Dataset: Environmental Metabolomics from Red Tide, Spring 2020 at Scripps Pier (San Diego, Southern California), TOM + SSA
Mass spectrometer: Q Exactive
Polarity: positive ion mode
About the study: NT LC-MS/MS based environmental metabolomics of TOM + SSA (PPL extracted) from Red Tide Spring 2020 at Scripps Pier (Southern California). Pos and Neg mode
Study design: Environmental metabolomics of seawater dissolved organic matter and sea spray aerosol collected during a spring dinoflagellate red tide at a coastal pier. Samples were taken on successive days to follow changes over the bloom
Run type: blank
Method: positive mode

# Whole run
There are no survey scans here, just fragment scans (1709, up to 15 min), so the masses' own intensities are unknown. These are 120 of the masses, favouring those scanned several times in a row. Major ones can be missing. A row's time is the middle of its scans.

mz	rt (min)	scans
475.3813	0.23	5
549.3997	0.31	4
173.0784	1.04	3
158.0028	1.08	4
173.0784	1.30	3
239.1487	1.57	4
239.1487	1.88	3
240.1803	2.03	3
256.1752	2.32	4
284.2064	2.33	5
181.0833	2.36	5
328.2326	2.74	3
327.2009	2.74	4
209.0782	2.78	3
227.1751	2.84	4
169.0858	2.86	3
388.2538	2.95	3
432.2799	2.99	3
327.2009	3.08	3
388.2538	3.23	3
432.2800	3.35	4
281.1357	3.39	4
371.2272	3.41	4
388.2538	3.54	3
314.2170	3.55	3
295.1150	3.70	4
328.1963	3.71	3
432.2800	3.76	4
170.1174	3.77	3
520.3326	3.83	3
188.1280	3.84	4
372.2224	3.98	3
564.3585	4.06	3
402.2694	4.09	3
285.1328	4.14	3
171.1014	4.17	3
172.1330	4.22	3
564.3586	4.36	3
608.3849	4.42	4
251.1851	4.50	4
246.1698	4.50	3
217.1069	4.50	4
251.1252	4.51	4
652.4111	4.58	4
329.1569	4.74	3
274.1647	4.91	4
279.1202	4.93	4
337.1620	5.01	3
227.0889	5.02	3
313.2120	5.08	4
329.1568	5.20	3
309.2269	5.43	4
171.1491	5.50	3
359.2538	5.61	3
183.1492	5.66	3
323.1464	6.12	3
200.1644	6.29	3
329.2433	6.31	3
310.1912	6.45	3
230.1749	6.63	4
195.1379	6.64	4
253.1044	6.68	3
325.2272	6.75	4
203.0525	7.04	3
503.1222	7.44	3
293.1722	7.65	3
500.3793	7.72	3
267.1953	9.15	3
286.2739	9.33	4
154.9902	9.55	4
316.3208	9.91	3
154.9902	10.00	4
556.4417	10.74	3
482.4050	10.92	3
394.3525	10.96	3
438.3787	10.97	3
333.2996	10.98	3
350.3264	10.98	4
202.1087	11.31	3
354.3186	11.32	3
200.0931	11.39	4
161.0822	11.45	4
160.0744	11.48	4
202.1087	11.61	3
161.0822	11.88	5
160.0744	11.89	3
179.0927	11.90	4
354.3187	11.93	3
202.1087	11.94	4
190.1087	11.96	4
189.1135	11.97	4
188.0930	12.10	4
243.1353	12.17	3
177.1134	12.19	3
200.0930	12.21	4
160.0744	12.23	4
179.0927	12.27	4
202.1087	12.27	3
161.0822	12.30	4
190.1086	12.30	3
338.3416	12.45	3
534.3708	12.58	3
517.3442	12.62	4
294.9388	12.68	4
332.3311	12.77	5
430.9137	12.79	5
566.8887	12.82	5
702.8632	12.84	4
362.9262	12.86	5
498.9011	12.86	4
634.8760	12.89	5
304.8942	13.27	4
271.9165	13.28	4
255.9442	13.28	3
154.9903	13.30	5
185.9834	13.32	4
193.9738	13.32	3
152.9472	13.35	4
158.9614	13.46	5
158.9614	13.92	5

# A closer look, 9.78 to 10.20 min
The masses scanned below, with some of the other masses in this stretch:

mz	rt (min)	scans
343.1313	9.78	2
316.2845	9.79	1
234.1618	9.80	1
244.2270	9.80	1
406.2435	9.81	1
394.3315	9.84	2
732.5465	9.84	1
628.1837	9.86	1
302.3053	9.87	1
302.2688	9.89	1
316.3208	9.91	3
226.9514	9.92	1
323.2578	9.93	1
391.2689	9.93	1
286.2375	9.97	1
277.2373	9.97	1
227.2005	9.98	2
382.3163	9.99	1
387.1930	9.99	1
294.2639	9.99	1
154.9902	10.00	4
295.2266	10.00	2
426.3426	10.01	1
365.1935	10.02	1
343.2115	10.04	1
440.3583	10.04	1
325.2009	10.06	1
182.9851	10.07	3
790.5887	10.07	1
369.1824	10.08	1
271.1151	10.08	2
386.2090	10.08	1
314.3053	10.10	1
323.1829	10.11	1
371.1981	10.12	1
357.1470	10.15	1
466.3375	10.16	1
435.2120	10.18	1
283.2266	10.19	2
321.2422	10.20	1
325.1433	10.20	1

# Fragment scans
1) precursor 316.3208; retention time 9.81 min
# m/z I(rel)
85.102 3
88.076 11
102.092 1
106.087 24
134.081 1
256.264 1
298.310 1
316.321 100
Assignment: Composition C19H42NO2+; not identified further. Confidence 1.00.
Annotated peaks:
m/z 85.102 C6H13+
m/z 256.264 C16H34NO+ loss of C3H8O
m/z 316.321 precursor

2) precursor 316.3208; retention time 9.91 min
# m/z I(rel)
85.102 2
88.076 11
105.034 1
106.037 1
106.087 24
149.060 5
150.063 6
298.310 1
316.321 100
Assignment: Composition C19H42NO2+; not identified further. Confidence 0.99.
Annotated peaks:
m/z 85.102 C6H13+
m/z 316.321 precursor

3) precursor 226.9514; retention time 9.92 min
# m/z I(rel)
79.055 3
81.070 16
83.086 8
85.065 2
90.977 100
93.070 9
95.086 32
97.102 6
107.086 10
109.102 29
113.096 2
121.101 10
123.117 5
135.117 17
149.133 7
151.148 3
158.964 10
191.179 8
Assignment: Likely salt cluster ion. Confidence 0.94.

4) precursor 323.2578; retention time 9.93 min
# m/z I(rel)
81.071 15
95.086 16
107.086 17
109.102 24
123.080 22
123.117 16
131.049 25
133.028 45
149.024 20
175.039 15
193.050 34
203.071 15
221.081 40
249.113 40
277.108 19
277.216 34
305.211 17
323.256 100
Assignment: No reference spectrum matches. No confident formula. Precursor loses C2H6O to 277.216. Small ions: 123.117 C9H15+, 109.102 C8H13+, 107.086 C8H11+, 95.086 C7H11+, 81.071 C6H9+.

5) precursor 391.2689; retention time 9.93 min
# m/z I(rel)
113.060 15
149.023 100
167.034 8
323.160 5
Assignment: Ion formula probably C20H39O7+. Confidence 0.78.
Annotated peaks:
m/z 113.060 C6H9O2+
m/z 149.023 C8H5O3+
m/z 167.034 C8H7O4+

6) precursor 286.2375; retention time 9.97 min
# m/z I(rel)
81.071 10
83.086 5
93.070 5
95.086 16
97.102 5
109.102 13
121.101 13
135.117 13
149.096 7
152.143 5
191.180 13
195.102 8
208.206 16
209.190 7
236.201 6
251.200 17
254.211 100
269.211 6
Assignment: Likely formula C16H31NO3 ([M+H]+, ion C16H32NO3+). Confidence 0.97.
Annotated peaks:
m/z 81.071 C6H9+
m/z 83.086 C6H11+
m/z 93.070 C7H9+
m/z 95.086 C7H11+
m/z 97.102 C7H13+
m/z 109.102 C8H13+
m/z 121.101 C9H13+
m/z 135.117 C10H15+
m/z 149.096 C10H13O+
m/z 152.143 C10H18N+
m/z 191.180 C14H23+
m/z 208.206 C14H26N+ loss of C2H6O3
m/z 209.190 C14H25O+ loss of C2H7NO2
m/z 251.200 C16H27O2+ loss of H2O + NH3
m/z 254.211 C15H28NO2+ loss of CH4O

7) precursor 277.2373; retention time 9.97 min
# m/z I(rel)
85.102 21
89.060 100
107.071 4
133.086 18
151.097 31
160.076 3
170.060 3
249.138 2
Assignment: Composition C15H33O4+; not identified further. Confidence 1.00.
Annotated peaks:
m/z 85.102 C6H13+
m/z 107.071 C4H11O3+
m/z 151.097 C6H15O4+

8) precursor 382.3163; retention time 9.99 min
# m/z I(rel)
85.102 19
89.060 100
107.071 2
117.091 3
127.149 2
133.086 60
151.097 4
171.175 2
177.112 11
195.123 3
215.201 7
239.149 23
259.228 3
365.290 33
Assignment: Likely formula C19H40O6 ([M+NH4]+, ion C19H44NO6+). Confidence 1.00.
Annotated peaks:
m/z 85.102 C6H13+
m/z 89.060 C4H9O2+
m/z 133.086 C6H13O3+
m/z 151.097 C6H15O4+
m/z 177.112 C8H17O4+
m/z 239.149 C10H23O6+
m/z 365.290 C19H41O6+ loss of NH3

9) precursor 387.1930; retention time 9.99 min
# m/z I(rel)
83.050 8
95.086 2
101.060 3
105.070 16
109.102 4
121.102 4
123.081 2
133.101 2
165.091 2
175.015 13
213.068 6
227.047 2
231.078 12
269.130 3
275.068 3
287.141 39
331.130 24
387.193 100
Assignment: Likely formula C21H26N2O5 ([M+H]+, ion C21H27N2O5+). Confidence 0.71.
Annotated peaks:
m/z 83.050 C5H7O+
m/z 95.086 C7H11+
m/z 101.060 C5H9O2+
m/z 105.070 C8H9+
m/z 109.102 C8H13+
m/z 121.102 C9H13+
m/z 123.081 C8H11O+
m/z 133.101 C10H13+
m/z 165.091 C10H13O2+
m/z 231.078 C12H11N2O3+
m/z 269.130 C16H17N2O2+
m/z 275.068 C13H11N2O5+
m/z 287.141 C16H19N2O3+
m/z 331.130 C17H19N2O5+ loss of C4H8
m/z 387.193 precursor

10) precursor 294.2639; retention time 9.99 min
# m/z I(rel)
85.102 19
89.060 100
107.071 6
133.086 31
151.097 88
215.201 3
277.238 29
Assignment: Likely formula C15H32O4 ([M+NH4]+, ion C15H36NO4+). Confidence 0.99. Likely class: Organooxygen compounds.
Annotated peaks:
m/z 85.102 C6H13+
m/z 107.071 C4H11O3+
m/z 151.097 C6H15O4+
m/z 277.238 C15H33O4+ loss of NH3
Structure candidates for C15H32O4 [M+NH4]+, most likely first:
2-[2-(2-nonoxyethoxy)ethoxy]ethanol, CCCCCCCCCOCCOCCOCCO (0.45)
2-[2-[2-(7-methyloctoxy)ethoxy]ethoxy]ethanol, CC(C)CCCCCCOCCOCCOCCO (0.04)
other (0.51)

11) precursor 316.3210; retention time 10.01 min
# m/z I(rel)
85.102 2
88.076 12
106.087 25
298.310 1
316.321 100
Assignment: Composition C19H42NO2+; not identified further. Confidence 1.00.
Annotated peaks:
m/z 85.102 C6H13+
m/z 316.321 precursor

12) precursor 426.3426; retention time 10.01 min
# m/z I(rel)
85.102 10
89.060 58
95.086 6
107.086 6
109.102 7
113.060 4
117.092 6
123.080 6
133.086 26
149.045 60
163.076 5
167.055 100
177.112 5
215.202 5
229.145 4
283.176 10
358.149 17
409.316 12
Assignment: Likely formula C21H44O7 ([M+NH4]+, ion C21H48NO7+). A better scan would help confirm this. Confidence 0.83.
Annotated peaks:
m/z 85.102 C6H13+
m/z 89.060 C4H9O2+
m/z 95.086 C7H11+
m/z 107.086 C8H11+
m/z 109.102 C8H13+
m/z 117.092 C6H13O2+
m/z 123.080 C8H11O+
m/z 133.086 C6H13O3+
m/z 149.045 C5H9O5+
m/z 163.076 C10H11O2+
m/z 167.055 C5H11O6+
m/z 177.112 C8H17O4+
m/z 215.202 C13H27O2+
m/z 283.176 C12H27O7+
m/z 409.316 C21H45O7+ loss of NH3
Structure candidates for C21H44O7 [M+NH4]+, most likely first:
CCCCCCCCCOCCOCCOCCOCCOCCOCCO (0.40)
other (0.60)

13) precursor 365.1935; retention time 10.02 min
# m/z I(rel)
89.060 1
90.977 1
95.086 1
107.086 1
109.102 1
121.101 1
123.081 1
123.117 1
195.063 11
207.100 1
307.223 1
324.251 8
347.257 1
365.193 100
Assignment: Ion formula probably C18H30NaO6+. Confidence 0.81.
Annotated peaks:
m/z 89.060 C4H9O2+
m/z 95.086 C7H11+
m/z 107.086 C8H11+
m/z 109.102 C8H13+
m/z 121.101 C9H13+
m/z 123.081 C8H11O+
m/z 123.117 C9H15+
m/z 195.063 C8H12NaO4+
m/z 207.100 C10H16NaO3+
m/z 365.193 precursor

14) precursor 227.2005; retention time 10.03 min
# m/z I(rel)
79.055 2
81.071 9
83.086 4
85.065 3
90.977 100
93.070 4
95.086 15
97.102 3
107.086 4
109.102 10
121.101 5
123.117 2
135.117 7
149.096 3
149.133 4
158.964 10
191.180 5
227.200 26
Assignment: Likely formula C14H26O2 ([M+H]+, ion C14H27O2+). Much of the strong signal is not assigned to this ion.

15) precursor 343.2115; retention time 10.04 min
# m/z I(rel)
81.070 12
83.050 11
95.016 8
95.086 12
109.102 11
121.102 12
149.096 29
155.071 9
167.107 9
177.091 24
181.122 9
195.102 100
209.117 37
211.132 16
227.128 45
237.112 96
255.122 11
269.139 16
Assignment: Likely formula C18H30O6 ([M+H]+, ion C18H31O6+). Confidence 0.92.
Annotated peaks:
m/z 81.070 C6H9+
m/z 83.050 C5H7O+
m/z 95.086 C7H11+
m/z 109.102 C8H13+
m/z 121.102 C9H13+
m/z 149.096 C10H13O+
m/z 155.071 C8H11O3+
m/z 167.107 C10H15O2+
m/z 177.091 C11H13O2+
m/z 181.122 C11H17O2+
m/z 195.102 C11H15O3+
m/z 209.117 C12H17O3+
m/z 227.128 C12H19O4+
m/z 269.139 C14H21O5+ loss of C4H10O

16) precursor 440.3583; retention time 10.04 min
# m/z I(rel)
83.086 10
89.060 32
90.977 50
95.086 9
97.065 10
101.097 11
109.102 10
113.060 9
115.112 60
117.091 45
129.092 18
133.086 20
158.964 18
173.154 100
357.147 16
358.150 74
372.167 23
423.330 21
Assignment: Likely formula C22H46O7 ([M+NH4]+, ion C22H50NO7+). Confidence 0.92.
Annotated peaks:
m/z 83.086 C6H11+
m/z 89.060 C4H9O2+
m/z 95.086 C7H11+
m/z 97.065 C6H9O+
m/z 101.097 C6H13O+
m/z 109.102 C8H13+
m/z 113.060 C6H9O2+
m/z 115.112 C7H15O+
m/z 117.091 C6H13O2+
m/z 129.092 C7H13O2+
m/z 133.086 C6H13O3+
m/z 173.154 C10H21O2+
Structure candidates for C22H46O7 [M+NH4]+, most likely first:
CCCCOCC(C)OCC(C)OCC(C)OCC(C)OCC(C)OCC(C)O (0.24)
CCCCOC(C)COC(C)COC(C)COC(C)COC(C)COC(C)CO (0.07)
other (0.69)

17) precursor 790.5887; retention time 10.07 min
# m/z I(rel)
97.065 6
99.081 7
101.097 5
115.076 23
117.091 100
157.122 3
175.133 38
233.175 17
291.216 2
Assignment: [M+NH4]+ of C39H80O14, probably CC(O)COC(C)COC(C)COC(C)COC(C)COC(C)COC(C)COC(C)COC(C)COC(C)COC(C)COC(C)COC(C)CO. Confidence 0.76. Likely class: Organooxygen compounds.
Annotated peaks:
m/z 97.065 C6H9O+
m/z 99.081 C6H11O+
m/z 101.097 C6H13O+
m/z 115.076 C6H11O2+
m/z 117.091 C6H13O2+
m/z 175.133 C9H19O3+
m/z 233.175 C12H25O4+
Structure candidates for C39H80O14 [M+NH4]+, most likely first:
CC(O)COC(C)COC(C)COC(C)COC(C)COC(C)COC(C)COC(C)COC(C)COC(C)COC(C)COC(C)COC(C)CO (0.76)
other (0.24)

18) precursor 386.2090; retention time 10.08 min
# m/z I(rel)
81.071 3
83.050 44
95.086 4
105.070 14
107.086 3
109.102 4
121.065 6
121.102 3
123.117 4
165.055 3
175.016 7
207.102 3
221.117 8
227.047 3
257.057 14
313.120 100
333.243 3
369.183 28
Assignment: Ion formula probably C19H33NO5P+.

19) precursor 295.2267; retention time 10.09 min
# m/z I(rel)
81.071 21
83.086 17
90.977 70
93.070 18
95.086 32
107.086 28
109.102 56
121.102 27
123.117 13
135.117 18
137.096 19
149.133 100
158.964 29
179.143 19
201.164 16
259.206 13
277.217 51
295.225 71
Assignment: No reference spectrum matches. No confident formula. Precursor loses H2O to 277.217, 2 H2O to 259.206. Small ions: 149.133 C11H17+, 135.117 C10H15+, 123.117 C9H15+, 121.102 C9H13+, 109.102 C8H13+, 107.086 C8H11+, 95.086 C7H11+, 93.070 C7H9+, 83.086 C6H11+, 81.071 C6H9+.

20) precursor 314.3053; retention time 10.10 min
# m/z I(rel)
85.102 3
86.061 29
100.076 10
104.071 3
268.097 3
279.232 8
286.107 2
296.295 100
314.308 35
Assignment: Likely formula C19H39NO2 ([M+H]+, ion C19H40NO2+).

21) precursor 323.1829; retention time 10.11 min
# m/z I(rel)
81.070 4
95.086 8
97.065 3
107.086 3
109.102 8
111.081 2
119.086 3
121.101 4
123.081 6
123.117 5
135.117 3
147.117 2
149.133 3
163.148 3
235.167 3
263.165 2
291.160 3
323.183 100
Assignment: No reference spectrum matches. Formula candidates: C16H28NaO5+ 0.11. Small ions: 163.148 C12H19+, 149.133 C11H17+, 147.117 C11H15+, 135.117 C10H15+, 123.117 C9H15+, 123.081 C8H11O+, 121.101 C9H13+, 119.086 C9H11+, 111.081 C7H11O+, 109.102 C8H13+, 107.086 C8H11+, 97.065 C6H9O+, 95.086 C7H11+, 81.070 C6H9+.

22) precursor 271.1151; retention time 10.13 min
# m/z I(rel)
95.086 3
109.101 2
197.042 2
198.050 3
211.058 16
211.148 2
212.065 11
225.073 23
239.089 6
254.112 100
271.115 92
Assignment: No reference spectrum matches. No confident formula. Precursor loses C2H6O to 225.073.

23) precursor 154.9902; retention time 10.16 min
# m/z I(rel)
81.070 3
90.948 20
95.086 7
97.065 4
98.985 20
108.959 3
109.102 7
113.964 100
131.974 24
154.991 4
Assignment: Likely inorganic or metal-containing ion. Confidence 0.80.

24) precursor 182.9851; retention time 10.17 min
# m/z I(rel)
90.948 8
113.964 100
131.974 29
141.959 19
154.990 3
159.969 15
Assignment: Likely inorganic or metal-containing ion. Confidence 0.80.

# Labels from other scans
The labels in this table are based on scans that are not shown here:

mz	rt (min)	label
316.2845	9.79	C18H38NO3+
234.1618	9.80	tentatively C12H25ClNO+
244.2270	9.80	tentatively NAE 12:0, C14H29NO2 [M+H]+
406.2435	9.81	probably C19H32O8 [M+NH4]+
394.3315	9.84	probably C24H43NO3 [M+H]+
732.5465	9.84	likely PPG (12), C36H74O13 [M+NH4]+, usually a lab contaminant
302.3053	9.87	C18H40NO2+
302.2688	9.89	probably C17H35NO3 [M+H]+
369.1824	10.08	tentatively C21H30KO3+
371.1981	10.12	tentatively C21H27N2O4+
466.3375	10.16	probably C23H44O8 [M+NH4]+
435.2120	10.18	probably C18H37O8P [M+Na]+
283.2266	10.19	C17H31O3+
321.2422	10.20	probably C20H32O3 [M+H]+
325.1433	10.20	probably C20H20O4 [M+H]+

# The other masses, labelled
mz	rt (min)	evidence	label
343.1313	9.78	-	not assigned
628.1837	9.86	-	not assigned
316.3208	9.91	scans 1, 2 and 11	C19H42NO2+
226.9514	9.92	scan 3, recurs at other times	probably a salt cluster ion (perhaps background, or a peak's tail)
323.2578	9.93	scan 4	not assigned
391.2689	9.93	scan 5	tentatively C20H39O7+
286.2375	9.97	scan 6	probably C16H31NO3 [M+H]+
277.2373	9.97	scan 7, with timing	probably [M+H]+ of the molecule that gives 294.2639 (C15H32O4)
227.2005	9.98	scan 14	probably C14H26O2 [M+H]+ (the spectrum may be mixed)
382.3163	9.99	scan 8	probably C19H40O6 [M+NH4]+
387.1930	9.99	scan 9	probably C21H26N2O5 [M+H]+
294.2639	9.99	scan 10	probably C15H32O4 [M+NH4]+
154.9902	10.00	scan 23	probably an inorganic or metal-containing ion
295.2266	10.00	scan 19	not assigned
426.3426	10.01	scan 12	probably C21H44O7 [M+NH4]+
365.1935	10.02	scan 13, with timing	probably [M+Na]+ of the molecule that gives 343.2115 (C18H30O6)
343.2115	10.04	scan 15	probably C18H30O6 [M+H]+
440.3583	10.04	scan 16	probably C22H46O7 [M+NH4]+, in a PEG-type series, so probably a contaminant
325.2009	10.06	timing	probably [M+H-H2O]+ of the molecule that gives 343.2115 (C18H30O6)
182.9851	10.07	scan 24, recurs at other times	probably an inorganic or metal-containing ion (perhaps background, or a peak's tail)
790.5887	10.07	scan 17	likely CC(O)COC(C)COC(C)COC(C)COC(C)COC(C)COC(C)COC(C)COC(C)COC(C)COC(C)COC(C)COC(C)CO, C39H80O14 [M+NH4]+, usually a lab contaminant
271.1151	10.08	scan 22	not assigned
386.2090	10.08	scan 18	tentatively C19H33NO5P+
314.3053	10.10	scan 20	probably C19H39NO2 [M+H]+
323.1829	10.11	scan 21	not assigned
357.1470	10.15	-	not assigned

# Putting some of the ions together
- At 9.99 min, 2 masses probably come from one molecule, C15H32O4: 294.2639 [M+NH4]+ and 277.2373 [M+H]+.
- At 10.04 min, 3 masses probably come from one molecule, C18H30O6: 343.2115 [M+H]+, 365.1935 [M+Na]+ and 325.2009 [M+H-H2O]+.